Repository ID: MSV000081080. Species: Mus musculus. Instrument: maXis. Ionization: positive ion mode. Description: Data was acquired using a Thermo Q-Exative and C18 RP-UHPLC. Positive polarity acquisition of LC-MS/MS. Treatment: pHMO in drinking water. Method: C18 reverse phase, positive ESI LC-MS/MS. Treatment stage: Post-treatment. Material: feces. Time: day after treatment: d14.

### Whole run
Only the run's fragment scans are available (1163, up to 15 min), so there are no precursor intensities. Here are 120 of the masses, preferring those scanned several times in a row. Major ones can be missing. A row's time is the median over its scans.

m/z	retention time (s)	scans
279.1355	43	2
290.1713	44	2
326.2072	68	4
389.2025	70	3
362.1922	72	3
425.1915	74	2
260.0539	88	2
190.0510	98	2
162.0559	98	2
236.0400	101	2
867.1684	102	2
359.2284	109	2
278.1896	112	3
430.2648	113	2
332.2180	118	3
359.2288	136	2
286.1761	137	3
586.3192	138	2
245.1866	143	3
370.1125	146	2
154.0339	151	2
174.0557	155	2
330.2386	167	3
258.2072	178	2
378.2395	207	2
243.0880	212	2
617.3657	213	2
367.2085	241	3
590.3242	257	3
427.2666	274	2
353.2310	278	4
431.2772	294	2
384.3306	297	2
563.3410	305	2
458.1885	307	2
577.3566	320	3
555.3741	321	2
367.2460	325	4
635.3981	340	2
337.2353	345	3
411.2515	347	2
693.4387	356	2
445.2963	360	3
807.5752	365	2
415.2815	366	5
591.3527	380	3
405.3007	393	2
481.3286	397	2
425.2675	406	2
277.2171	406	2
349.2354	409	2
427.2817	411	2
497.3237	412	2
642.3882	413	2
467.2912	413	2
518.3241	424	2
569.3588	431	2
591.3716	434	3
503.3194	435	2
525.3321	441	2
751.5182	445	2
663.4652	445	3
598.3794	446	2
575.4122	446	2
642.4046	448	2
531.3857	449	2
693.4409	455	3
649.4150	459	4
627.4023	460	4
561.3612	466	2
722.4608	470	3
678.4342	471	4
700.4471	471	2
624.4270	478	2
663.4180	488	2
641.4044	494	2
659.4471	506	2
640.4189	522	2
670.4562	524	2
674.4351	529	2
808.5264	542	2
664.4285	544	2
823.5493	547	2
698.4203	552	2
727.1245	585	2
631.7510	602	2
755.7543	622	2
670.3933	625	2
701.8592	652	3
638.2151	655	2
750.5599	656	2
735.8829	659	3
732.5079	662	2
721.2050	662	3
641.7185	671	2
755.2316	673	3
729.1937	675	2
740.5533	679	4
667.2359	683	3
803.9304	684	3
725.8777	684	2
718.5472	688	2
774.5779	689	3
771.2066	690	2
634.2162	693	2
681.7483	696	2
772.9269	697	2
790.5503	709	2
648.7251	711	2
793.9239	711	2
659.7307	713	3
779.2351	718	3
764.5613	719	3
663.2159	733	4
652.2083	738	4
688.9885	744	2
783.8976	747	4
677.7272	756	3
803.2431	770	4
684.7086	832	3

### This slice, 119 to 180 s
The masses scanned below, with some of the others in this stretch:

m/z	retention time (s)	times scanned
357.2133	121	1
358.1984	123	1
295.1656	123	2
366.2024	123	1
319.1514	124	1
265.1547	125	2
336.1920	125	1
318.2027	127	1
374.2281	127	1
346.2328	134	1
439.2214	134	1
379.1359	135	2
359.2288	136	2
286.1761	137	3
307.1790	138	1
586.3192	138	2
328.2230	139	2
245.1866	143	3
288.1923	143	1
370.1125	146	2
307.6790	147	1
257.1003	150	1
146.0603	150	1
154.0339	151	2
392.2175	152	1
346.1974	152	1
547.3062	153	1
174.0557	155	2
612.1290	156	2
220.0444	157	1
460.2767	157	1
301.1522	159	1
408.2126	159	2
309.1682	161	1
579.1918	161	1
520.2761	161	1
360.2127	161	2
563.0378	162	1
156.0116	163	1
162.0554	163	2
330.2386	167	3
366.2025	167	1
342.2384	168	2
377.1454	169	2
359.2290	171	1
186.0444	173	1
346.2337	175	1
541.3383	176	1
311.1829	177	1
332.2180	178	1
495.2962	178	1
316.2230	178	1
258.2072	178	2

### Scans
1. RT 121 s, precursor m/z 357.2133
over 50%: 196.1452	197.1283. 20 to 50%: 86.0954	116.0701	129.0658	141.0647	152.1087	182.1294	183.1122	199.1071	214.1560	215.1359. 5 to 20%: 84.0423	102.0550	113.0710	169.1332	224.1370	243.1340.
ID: Best ion formula, uncertain: C16H29N4O5+. This spectrum alone may not be enough to confirm it. Confidence 0.70.
Peaks:
- 86.0954: C5H12N+
- 102.0550: C4H8NO2+
- 113.0710: C5H9N2O+
- 116.0701: C5H10NO2+
- 129.0658: C5H9N2O2+
- 141.0647: C6H9N2O2+
- 169.1332: C9H17N2O+
- 182.1294: C9H16N3O+
- 183.1122: C9H15N2O2+
- 196.1452: C10H18N3O+
- 197.1283: C10H17N2O2+
- 199.1071: C9H15N2O3+
- 214.1560: C10H20N3O2+
- 243.1340: C11H19N2O4+

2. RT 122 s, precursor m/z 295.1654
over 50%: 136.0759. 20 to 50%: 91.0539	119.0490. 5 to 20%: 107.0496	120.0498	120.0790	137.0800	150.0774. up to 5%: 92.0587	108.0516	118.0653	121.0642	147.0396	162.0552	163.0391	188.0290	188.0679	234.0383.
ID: [M+H]+ of C15H22N2O4: H-Tyr-Leu-OH, CC(C)CC(NC(=O)C(N)Cc1ccc(O)cc1)C(=O)O, or an isomer much like it. Confidence 0.91.
Peaks:
- 91.0539: C7H7+
- 107.0496: C7H7O+
- 118.0653: C8H8N+
- 119.0490: C8H7O+
- 136.0759: C8H10NO+
Possible structures for C15H22N2O4 [M+H]+ (probability):
- H-Tyr-Leu-OH, CC(C)CC(NC(=O)C(N)Cc1ccc(O)cc1)C(=O)O 0.39
- H-Tyr-Ile-OH, CCC(C)C(NC(=O)C(N)Cc1ccc(O)cc1)C(=O)O 0.09
- none of these 0.52

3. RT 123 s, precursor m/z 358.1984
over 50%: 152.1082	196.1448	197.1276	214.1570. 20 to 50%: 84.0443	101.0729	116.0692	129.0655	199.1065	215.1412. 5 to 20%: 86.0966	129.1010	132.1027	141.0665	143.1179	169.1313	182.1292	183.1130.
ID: Best ion formula, uncertain: C16H28N3O6+. This spectrum alone may not be enough to confirm it. Confidence 0.68.
Peaks:
- 84.0443: C4H6NO+
- 86.0966: C5H12N+
- 116.0692: C5H10NO2+
- 129.0655: C5H9N2O2+
- 129.1010: C6H13N2O+
- 132.1027: C6H14NO2+
- 141.0665: C6H9N2O2+
- 143.1179: C7H15N2O+
- 152.1082: C9H14NO+
- 182.1292: C9H16N3O+
- 183.1130: C9H15N2O2+
- 196.1448: C10H18N3O+
- 197.1276: C10H17N2O2+
- 199.1065: C9H15N2O3+
Possible structures for C16H27N3O6 [M+H]+ (probability):
- Ile-Glu-Pro, CCC(C)C(N)C(=O)NC(CCC(=O)O)C(=O)N1CCCC1C(=O)O 0.17
- Leu-Glu-Pro, CC(C)CC(N)C(=O)NC(CCC(=O)O)C(=O)N1CCCC1C(=O)O 0.05
- none of these 0.78

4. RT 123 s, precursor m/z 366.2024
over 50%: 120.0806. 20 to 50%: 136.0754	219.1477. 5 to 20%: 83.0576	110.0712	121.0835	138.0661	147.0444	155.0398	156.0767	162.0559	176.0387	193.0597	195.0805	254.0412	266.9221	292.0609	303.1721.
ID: Best ion formula, uncertain: C18H28N3O5+. Confidence 0.55.
Peaks:
- 110.0712: C5H8N3+
- 120.0806: C8H10N+
- 136.0754: C8H10NO+
- 138.0661: C6H8N3O+
- 147.0444: C9H7O2+
- 156.0767: C6H10N3O2+
- 162.0559: C9H8NO2+
- 193.0597: C9H9N2O3+
- 195.0805: C14H11O+
- 219.1477: C13H19N2O+
- 303.1721: C17H23N2O3+ (CH5NO2 lost)

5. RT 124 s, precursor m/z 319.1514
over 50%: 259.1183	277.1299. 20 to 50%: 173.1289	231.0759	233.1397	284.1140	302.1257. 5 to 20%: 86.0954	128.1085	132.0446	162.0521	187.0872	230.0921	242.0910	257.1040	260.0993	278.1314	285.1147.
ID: Best ion formula, uncertain: C14H19N6O3+. This scan alone may not settle the call. Confidence 0.75.
Peaks:
- 86.0954: C5H12N+
- 132.0446: C8H6NO+
- 187.0872: C11H11N2O+
- 230.0921: C12H12N3O2+ (C2H7N3O lost)
- 231.0759: C12H11N2O3+ (C2H8N4 lost)
- 233.1397: C12H17N4O+ (C2H2N2O2 lost)
- 257.1040: C13H13N4O2+ (CH6N2O lost)
- 259.1183: C13H15N4O2+ (CH4N2O lost)
- 277.1299: C13H17N4O3+ (CH2N2 lost)
- 284.1140: C14H14N5O2+ (H2O + NH3 lost)
- 302.1257: C14H16N5O3+ (NH3 lost)

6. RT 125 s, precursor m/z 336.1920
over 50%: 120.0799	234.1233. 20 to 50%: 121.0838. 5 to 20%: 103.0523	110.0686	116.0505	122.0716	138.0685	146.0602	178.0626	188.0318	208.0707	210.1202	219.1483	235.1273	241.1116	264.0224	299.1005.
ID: Likely formula C17H25N3O4 ([M+H]+, ion C17H26N3O4+). Confidence 0.74.
Peaks:
- 116.0505: C8H6N+
- 120.0799: C8H10N+
- 122.0716: C6H8N3+
- 146.0602: C9H8NO+
- 208.0707: C9H10N3O3+
- 219.1483: C13H19N2O+
- 234.1233: C12H16N3O2+
Possible structures for C17H25N3O4 [M+H]+ (probability):
- Phe-Ala-Val, CC(NC(=O)C(N)Cc1ccccc1)C(=O)NC(C(=O)O)C(C)C 0.14
- Phe-Val-Ala, CC(NC(=O)C(NC(=O)C(N)Cc1ccccc1)C(C)C)C(=O)O 0.06
- Phe-Gly-Leu, CC(C)CC(NC(=O)CNC(=O)C(N)Cc1ccccc1)C(=O)O 0.06
- Phe-Leu-Gly, CC(C)CC(NC(=O)C(N)Cc1ccccc1)C(=O)NCC(=O)O 0.05
- Phe-Gly-Ile, CCC(C)C(NC(=O)CNC(=O)C(N)Cc1ccccc1)C(=O)O 0.05
- none of these 0.64

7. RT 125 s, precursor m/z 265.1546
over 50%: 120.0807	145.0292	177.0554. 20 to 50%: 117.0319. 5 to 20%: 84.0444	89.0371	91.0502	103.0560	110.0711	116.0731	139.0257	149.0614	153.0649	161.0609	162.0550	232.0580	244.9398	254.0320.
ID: Likely formula C14H20N2O3 ([M+H]+, ion C14H21N2O3+). Confidence 0.76.
Peaks:
- 84.0444: C4H6NO+
- 91.0502: C2H7N2O2+
- 120.0807: C8H10N+
- 145.0292: C9H5O2+
- 153.0649: C7H9N2O2+
- 161.0609: C10H9O2+
- 162.0550: C9H8NO2+
- 177.0554: C10H9O3+ (C4H12N2 lost)
Possible structures for C14H20N2O3 [M+H]+ (probability):
- Feruloylputrescine, COc1cc(C=CC(=O)NCCCCN)ccc1O 0.14
- COc1ccc(C=CC(=O)NCCCCN)cc1O 0.06
- none of these 0.80

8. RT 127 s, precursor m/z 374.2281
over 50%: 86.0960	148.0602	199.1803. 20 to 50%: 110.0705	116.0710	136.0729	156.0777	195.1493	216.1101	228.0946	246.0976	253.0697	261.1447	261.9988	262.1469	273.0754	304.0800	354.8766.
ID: Best ion formula, uncertain: C17H32N3O6+. Confidence 0.53.
Peaks:
- 86.0960: C5H12N+
- 110.0705: C5H8N3+
- 116.0710: C5H10NO2+
- 148.0602: C5H10NO4+
- 156.0777: C6H10N3O2+
- 195.1493: C11H19N2O+
- 199.1803: C11H23N2O+
- 246.0976: C10H16NO6+
- 261.1447: C11H21N2O5+
Possible structures for C17H31N3O6 [M+H]+ (probability):
- Leu-Leu-Glu, CC(C)CC(N)C(=O)NC(CC(C)C)C(=O)NC(CCC(=O)O)C(=O)O 0.21
- Ile-Ile-Glu, CCC(C)C(N)C(=O)NC(C(=O)NC(CCC(=O)O)C(=O)O)C(C)CC 0.06
- Ile-Leu-Glu, CCC(C)C(N)C(=O)NC(CC(C)C)C(=O)NC(CCC(=O)O)C(=O)O 0.05
- Leu-Ile-Glu, CCC(C)C(NC(=O)C(N)CC(C)C)C(=O)NC(CCC(=O)O)C(=O)O 0.03
- none of these 0.65

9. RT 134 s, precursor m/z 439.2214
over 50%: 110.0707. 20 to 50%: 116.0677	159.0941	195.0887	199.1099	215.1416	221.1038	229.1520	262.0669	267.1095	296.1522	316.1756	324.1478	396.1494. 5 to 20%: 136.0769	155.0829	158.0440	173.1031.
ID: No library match. No formula scored well. By mass alone: 136.0769 C8H10NO+. Commonly read as 136.0769 (tyrosine immonium), though other structures fit.

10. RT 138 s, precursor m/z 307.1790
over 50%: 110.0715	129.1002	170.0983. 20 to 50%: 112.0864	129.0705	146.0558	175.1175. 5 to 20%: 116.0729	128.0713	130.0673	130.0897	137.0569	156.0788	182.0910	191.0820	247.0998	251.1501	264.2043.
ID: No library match. No formula scored well. By mass alone: 129.0705 C10H9+, 128.0713 C6H10NO2+.

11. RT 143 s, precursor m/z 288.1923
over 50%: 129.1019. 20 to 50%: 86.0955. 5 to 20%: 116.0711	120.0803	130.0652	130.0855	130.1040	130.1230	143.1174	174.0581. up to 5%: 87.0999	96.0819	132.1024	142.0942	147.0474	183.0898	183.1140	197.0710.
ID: Likely formula C13H25N3O4 ([M+H]+, ion C13H26N3O4+). Confidence 0.99.
Peaks:
- 86.0955: C5H12N+
- 96.0819: C6H10N+
- 116.0711: C5H10NO2+
- 120.0803: C8H10N+
- 129.1019: C6H13N2O+
- 130.0652: C9H8N+
- 130.0855: C6H12NO2+
- 130.1230: C7H16NO+
- 132.1024: C6H14NO2+
- 143.1174: C7H15N2O+
- 183.1140: C9H15N2O2+
Possible structures for C13H25N3O4 [M+H]+ (probability):
- Gly-Val-Leu, CC(C)CC(NC(=O)C(NC(=O)CN)C(C)C)C(=O)O 0.07
- Gly-Val-Ile, CCC(C)C(NC(=O)C(NC(=O)CN)C(C)C)C(=O)O 0.07
- Gly-Ile-Val, CCC(C)C(NC(=O)CN)C(=O)NC(C(=O)O)C(C)C 0.03
- none of these 0.83

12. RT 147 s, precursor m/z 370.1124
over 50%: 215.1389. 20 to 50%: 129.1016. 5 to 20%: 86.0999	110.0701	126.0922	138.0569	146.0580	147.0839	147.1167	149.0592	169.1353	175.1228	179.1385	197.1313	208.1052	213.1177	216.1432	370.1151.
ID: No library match. No formula scored well. By mass alone: 147.1167 C11H15+, 126.0922 C7H12NO+.

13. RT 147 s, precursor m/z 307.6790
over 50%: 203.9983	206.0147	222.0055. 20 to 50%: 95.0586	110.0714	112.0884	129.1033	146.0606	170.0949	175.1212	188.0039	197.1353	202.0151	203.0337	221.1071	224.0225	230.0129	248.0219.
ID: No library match. No formula scored well.

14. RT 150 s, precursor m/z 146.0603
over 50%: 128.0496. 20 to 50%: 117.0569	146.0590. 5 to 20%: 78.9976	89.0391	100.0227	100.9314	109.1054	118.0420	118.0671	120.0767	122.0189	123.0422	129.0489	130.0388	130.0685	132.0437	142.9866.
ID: The ion is C9H8NO+. Confidence 1.00.
Peaks:
- 89.0391: C7H5+ (C2H3NO lost)
- 128.0496: C9H6N+ (H2O lost)
- 132.0437: C8H6NO+ (CH2 lost)
- 146.0590: precursor

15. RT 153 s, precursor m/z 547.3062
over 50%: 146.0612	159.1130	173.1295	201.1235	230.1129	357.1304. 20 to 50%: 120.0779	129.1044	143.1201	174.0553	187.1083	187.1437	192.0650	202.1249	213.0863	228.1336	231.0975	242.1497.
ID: Best ion formula, uncertain: C26H47N2O8S+. This spectrum alone may not be enough to confirm it. Confidence 0.71.
Peaks:
- 146.0612: C9H8NO+
- 159.1130: C7H15N2O2+
- 173.1295: C8H17N2O2+
- 174.0553: C10H8NO2+
- 187.1083: C8H15N2O3+
- 187.1437: C9H19N2O2+
- 192.0650: C10H10NO3+
- 201.1235: C9H17N2O3+
- 213.0863: C9H13N2O4+
- 231.0975: C9H15N2O5+

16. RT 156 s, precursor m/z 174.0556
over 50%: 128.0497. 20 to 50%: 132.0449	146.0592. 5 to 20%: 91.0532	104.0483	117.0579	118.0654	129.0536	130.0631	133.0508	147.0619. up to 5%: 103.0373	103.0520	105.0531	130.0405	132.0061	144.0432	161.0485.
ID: The ion is C10H8NO2+. Confidence 1.00.
Peaks:
- 91.0532: C7H7+ (C3HNO2 lost)
- 104.0483: C7H6N+ (C3H2O2 lost)
- 118.0654: C8H8N+ (C2O2 lost)
- 128.0497: C9H6N+ (CH2O2 lost)
- 132.0449: C8H6NO+ (C2H2O lost)
- 144.0432: C9H6NO+ (CH2O lost)
- 146.0592: C9H8NO+ (CO lost)

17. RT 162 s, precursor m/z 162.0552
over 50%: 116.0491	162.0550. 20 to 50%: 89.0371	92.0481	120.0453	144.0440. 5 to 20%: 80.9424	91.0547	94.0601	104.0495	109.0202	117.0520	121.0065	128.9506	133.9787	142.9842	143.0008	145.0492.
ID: Likely formula C9H7NO2 ([M+H]+, ion C9H8NO2+). Confidence 1.00.
Peaks:
- 91.0547: C7H7+ (C2HNO2 lost)
- 104.0495: C7H6N+ (C2H2O2 lost)
- 116.0491: C8H6N+ (CH2O2 lost)
- 120.0453: C7H6NO+ (C2H2O lost)
- 144.0440: C9H6NO+ (H2O lost)
- 162.0550: precursor
Possible structures for C9H7NO2 [M+H]+ (probability):
- 2,8-Quinolinediol, O=c1ccc2cccc(O)c2[nH]1 0.25
- 2,4-Quinolinediol, Oc1cc(O)c2ccccc2n1 0.04
- quinoline-2,6-diol, Oc1ccc2nc(O)ccc2c1 0.04
- none of these 0.67

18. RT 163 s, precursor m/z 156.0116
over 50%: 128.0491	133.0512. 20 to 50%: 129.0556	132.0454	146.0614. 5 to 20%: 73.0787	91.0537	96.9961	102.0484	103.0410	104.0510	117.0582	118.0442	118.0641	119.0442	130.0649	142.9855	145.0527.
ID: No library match. No formula scored well.

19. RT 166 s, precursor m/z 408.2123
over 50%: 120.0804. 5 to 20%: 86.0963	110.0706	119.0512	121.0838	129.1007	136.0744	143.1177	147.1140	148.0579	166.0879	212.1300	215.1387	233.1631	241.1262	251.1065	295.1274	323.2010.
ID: Likely formula C20H29N3O6 ([M+H]+, ion C20H30N3O6+). This scan alone may not settle the call. Confidence 0.75.
Peaks:
- 86.0963: C5H12N+
- 110.0706: C5H8N3+
- 120.0804: C8H10N+
- 136.0744: C8H10NO+
- 143.1177: C7H15N2O+
- 147.1140: C6H15N2O2+
- 215.1387: C10H19N2O3+
- 233.1631: C14H21N2O+
- 251.1065: C17H15O2+
- 295.1274: C14H19N2O5+
Possible structures for C20H29N3O6 [M+H]+ (probability):
- Phe-Ile-Glu, CCC(C)C(NC(=O)C(N)Cc1ccccc1)C(=O)NC(CCC(=O)O)C(=O)O 0.15
- Phe-Glu-Ile, CCC(C)C(NC(=O)C(CCC(=O)O)NC(=O)C(N)Cc1ccccc1)C(=O)O 0.07
- Phe-Leu-Glu, CC(C)CC(NC(=O)C(N)Cc1ccccc1)C(=O)NC(CCC(=O)O)C(=O)O 0.07
- Ile-Phe-Glu, CCC(C)C(N)C(=O)NC(Cc1ccccc1)C(=O)NC(CCC(=O)O)C(=O)O 0.03
- none of these 0.68

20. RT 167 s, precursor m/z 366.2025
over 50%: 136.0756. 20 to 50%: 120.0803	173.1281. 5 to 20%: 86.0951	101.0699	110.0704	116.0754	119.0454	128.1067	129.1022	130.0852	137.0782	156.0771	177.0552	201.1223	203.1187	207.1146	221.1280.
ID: Likely formula C18H27N3O5 ([M+H]+, ion C18H28N3O5+). Confidence 0.92.
Peaks:
- 86.0951: C5H12N+
- 101.0699: C4H9N2O+
- 110.0704: C5H8N3+
- 119.0454: C3H7N2O3+
- 120.0803: C8H10N+
- 128.1067: C7H14NO+
- 129.1022: C6H13N2O+
- 130.0852: C6H12NO2+
- 136.0756: C8H10NO+
- 156.0771: C6H10N3O2+
- 173.1281: C8H17N2O2+
- 177.0552: C10H9O3+
- 201.1223: C9H17N2O3+
- 203.1187: C12H15N2O+
- 221.1280: C12H17N2O2+

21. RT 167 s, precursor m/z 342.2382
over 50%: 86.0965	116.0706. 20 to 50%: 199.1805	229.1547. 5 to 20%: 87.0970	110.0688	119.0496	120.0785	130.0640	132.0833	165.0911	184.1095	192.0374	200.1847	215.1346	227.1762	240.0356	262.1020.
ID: Likely formula C17H31N3O4 ([M+H]+, ion C17H32N3O4+). Confidence 0.92.
Peaks:
- 86.0965: C5H12N+
- 116.0706: C5H10NO2+
- 119.0496: C8H7O+
- 130.0640: C9H8N+
- 165.0911: C10H13O2+
- 199.1805: C11H23N2O+
- 227.1762: C12H23N2O2+
- 229.1547: C11H21N2O3+
Possible structures for C17H31N3O4 [M+H]+ (probability):
- Ile-Ile-Pro, CCC(C)C(N)C(=O)NC(C(=O)N1CCCC1C(=O)O)C(C)CC 0.06
- Ile-Leu-Pro, CCC(C)C(N)C(=O)NC(CC(C)C)C(=O)N1CCCC1C(=O)O 0.04
- none of these 0.90

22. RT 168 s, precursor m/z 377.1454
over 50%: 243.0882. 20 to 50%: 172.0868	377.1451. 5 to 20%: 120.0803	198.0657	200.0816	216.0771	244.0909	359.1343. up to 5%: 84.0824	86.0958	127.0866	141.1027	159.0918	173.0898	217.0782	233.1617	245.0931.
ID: C17H20N4O6, seen as [M+H]+; assigned to Riboflavin, Cc1cc2nc3c(=O)[nH]c(=O)nc-3n(CC(O)C(O)C(O)CO)c2cc1C. Confidence 0.93.
Peaks:
- 120.0803: C8H10N+
- 172.0868: C10H10N3+
- 198.0657: C11H8N3O+
- 200.0816: C11H10N3O+
- 216.0771: C11H10N3O2+
- 359.1343: C17H19N4O5+ (H2O lost)
- 377.1451: precursor
Possible structures for C17H20N4O6 [M+H]+ (probability):
- Riboflavin, Cc1cc2nc3c(=O)[nH]c(=O)nc-3n(CC(O)C(O)C(O)CO)c2cc1C 0.93
- none of these 0.07

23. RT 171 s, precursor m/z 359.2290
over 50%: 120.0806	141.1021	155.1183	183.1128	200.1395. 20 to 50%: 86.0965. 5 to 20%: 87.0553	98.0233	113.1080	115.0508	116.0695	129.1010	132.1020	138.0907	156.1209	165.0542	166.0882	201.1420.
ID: Likely formula C16H30N4O5 ([M+H]+, ion C16H31N4O5+). Confidence 0.96.
Peaks:
- 86.0965: C5H12N+
- 87.0553: C3H7N2O+
- 98.0233: C4H4NO2+
- 113.1080: C6H13N2+
- 115.0508: C4H7N2O2+
- 120.0806: C8H10N+
- 129.1010: C6H13N2O+
- 132.1020: C6H14NO2+
- 138.0907: C8H12NO+
- 141.1021: C7H13N2O+
- 155.1183: C8H15N2O+
- 165.0542: C9H9O3+
- 183.1128: C9H15N2O2+
- 200.1395: C9H18N3O2+

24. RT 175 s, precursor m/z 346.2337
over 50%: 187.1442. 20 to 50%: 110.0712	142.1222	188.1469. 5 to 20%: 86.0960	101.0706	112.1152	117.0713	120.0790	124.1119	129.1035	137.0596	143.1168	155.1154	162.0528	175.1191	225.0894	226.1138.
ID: Best ion formula, uncertain: C16H32N3O5+. This scan alone may not settle the call. Confidence 0.75.
Peaks:
- 86.0960: C5H12N+
- 101.0706: C4H9N2O+
- 110.0712: C5H8N3+
- 124.1119: C8H14N+
- 129.1035: C6H13N2O+
- 137.0596: C8H9O2+
- 142.1222: C8H16NO+
- 143.1168: C7H15N2O+
- 187.1442: C9H19N2O2+
Possible structures for C16H31N3O5 [M+H]+ (probability):
- Thr-Leu-Ile, CCC(C)C(NC(=O)C(CC(C)C)NC(=O)C(N)C(C)O)C(=O)O 0.15
- Thr-Leu-Leu, CC(C)CC(NC(=O)C(CC(C)C)NC(=O)C(N)C(C)O)C(=O)O 0.09
- Thr-Ile-Ile, CCC(C)C(NC(=O)C(NC(=O)C(N)C(C)O)C(C)CC)C(=O)O 0.08
- Thr-Ile-Leu, CCC(C)C(NC(=O)C(N)C(C)O)C(=O)NC(CC(C)C)C(=O)O 0.06
- none of these 0.62

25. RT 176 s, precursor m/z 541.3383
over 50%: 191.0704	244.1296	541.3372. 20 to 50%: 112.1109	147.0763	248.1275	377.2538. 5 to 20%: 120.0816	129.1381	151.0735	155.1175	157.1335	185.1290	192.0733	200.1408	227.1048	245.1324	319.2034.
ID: Likely formula C30H44N4O5 ([M+H]+, ion C30H45N4O5+). Confidence 0.93.
Peaks:
- 112.1109: C7H14N+
- 120.0816: C8H10N+
- 129.1381: C7H17N2+
- 147.0763: C5H11N2O3+
- 155.1175: C8H15N2O+
- 157.1335: C8H17N2O+
- 185.1290: C9H17N2O2+
- 191.0704: C11H11O3+
- 244.1296: C10H18N3O4+
- 248.1275: C14H18NO3+
- 377.2538: C20H33N4O3+
- 541.3372: precursor

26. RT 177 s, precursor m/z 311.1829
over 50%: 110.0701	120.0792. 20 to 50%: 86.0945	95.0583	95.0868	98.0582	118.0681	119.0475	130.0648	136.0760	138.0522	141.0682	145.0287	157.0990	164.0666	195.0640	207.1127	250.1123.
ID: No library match. No formula scored well. By mass alone: 130.0648 C9H8N+, 95.0868 C7H11+. Commonly read as 130.0648 (indole methylene), though other structures fit.

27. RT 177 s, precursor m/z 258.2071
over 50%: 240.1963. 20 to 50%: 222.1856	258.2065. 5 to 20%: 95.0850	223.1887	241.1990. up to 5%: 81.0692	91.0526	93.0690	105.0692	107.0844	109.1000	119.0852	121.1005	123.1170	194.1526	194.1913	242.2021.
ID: Likely formula C14H27NO3 ([M+H]+, ion C14H28NO3+). Confidence 0.92.
Peaks:
- 95.0850: C7H11+
- 105.0692: C8H9+
- 222.1856: C14H24NO+ (2 H2O lost)
- 240.1963: C14H26NO2+ (H2O lost)
- 258.2065: precursor
Possible structures for C14H27NO3 [M+H]+ (probability):
- CC1NC(CCCCCCCC(=O)O)CCC1O 0.21
- none of these 0.79

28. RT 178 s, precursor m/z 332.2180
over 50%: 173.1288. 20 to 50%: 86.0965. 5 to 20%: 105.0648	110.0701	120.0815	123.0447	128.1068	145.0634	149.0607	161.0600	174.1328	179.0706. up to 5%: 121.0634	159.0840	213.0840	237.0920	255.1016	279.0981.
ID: [M+H]+ of C15H29N3O5; a weak lead is Ser-Ile-Ile, CCC(C)C(NC(=O)C(NC(=O)C(N)CO)C(C)CC)C(=O)O or something close to it. Confidence 0.50.
Peaks:
- 86.0965: C5H12N+
- 105.0648: C3H9N2O2+
- 110.0701: C5H8N3+
- 120.0815: C8H10N+
- 123.0447: C7H7O2+
- 128.1068: C7H14NO+
- 149.0607: C9H9O2+
- 161.0600: C10H9O2+
- 173.1288: C8H17N2O2+
- 179.0706: C10H11O3+
Possible structures for C15H29N3O5 [M+H]+ (probability):
- Ser-Ile-Ile, CCC(C)C(NC(=O)C(NC(=O)C(N)CO)C(C)CC)C(=O)O 0.08
- Ser-Leu-Leu, CC(C)CC(NC(=O)C(CC(C)C)NC(=O)C(N)CO)C(=O)O 0.04
- Ser-Ile-Leu, CCC(C)C(NC(=O)C(N)CO)C(=O)NC(CC(C)C)C(=O)O 0.03
- none of these 0.85

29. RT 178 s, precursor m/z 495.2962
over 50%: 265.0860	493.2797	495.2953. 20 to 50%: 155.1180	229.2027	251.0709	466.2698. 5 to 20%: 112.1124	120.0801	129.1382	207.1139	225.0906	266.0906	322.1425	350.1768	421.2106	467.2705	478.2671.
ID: Best ion formula, uncertain: C28H39N4O4+. This scan alone may not settle the call. Confidence 0.67.
Peaks:
- 112.1124: C7H14N+
- 120.0801: C8H10N+
- 129.1382: C7H17N2+
- 155.1180: C8H15N2O+
- 207.1139: C11H15N2O2+
- 225.0906: C15H13O2+
- 229.2027: C11H25N4O+
- 251.0709: C16H11O3+
- 265.0860: C17H13O3+
- 322.1425: C20H20NO3+
- 350.1768: C22H24NO3+
- 421.2106: C25H29N2O4+ (C3H10N2 lost)
- 466.2698: C27H36N3O4+ (CH3N lost)
- 478.2671: C28H36N3O4+ (NH3 lost)
- 495.2953: precursor

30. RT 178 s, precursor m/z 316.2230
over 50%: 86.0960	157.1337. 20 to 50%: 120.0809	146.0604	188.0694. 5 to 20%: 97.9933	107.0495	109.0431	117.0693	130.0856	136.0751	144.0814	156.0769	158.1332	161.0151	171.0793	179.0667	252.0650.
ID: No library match. Candidate ion formulas, none certain: C15H30N3O4+ 0.13. By mass alone: 120.0809 C8H10N+, 86.0960 C5H12N+. Commonly read as 120.0809 (phenylalanine immonium), 86.0960 (leucine or isoleucine immonium), though other structures fit.

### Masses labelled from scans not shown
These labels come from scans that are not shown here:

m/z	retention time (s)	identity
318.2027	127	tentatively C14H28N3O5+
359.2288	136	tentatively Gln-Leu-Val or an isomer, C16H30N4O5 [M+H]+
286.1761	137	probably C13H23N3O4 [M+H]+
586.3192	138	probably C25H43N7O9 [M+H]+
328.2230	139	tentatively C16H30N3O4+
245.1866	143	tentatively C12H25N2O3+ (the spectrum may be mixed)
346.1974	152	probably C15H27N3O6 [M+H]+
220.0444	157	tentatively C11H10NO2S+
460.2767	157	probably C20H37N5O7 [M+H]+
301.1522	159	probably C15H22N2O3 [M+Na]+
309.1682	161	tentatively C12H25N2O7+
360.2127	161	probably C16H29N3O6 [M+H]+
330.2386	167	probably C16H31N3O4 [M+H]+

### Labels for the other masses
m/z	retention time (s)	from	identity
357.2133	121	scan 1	tentatively C16H29N4O5+
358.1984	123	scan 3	tentatively C16H28N3O6+
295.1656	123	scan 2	H-Tyr-Leu-OH or an isomer, C15H22N2O4 [M+H]+
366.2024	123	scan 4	tentatively C18H28N3O5+
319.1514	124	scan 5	tentatively C14H19N6O3+
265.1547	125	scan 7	probably C14H20N2O3 [M+H]+
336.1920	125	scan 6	probably C17H25N3O4 [M+H]+
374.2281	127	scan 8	tentatively C17H32N3O6+
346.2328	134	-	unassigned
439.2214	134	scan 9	unassigned
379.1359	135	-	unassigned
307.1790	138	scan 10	unassigned
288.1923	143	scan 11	probably C13H25N3O4 [M+H]+
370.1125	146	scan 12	unassigned
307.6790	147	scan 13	unassigned
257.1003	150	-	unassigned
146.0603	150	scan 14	C9H8NO+
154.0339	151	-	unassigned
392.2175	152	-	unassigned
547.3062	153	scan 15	tentatively C26H47N2O8S+
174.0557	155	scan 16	C10H8NO2+
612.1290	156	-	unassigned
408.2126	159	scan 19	probably C20H29N3O6 [M+H]+
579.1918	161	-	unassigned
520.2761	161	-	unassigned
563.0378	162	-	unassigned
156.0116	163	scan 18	unassigned
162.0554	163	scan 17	probably C9H7NO2 [M+H]+
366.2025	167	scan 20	probably C18H27N3O5 [M+H]+
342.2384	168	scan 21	probably C17H31N3O4 [M+H]+
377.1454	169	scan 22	Riboflavin, C17H20N4O6 [M+H]+
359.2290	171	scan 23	probably C16H30N4O5 [M+H]+
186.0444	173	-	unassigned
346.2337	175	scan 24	tentatively C16H32N3O5+
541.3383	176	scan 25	probably C30H44N4O5 [M+H]+
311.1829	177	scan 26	unassigned
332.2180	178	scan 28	tentatively Ser-Ile-Ile or an isomer, C15H29N3O5 [M+H]+
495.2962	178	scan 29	tentatively C28H39N4O4+
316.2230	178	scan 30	unassigned
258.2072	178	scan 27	probably C14H27NO3 [M+H]+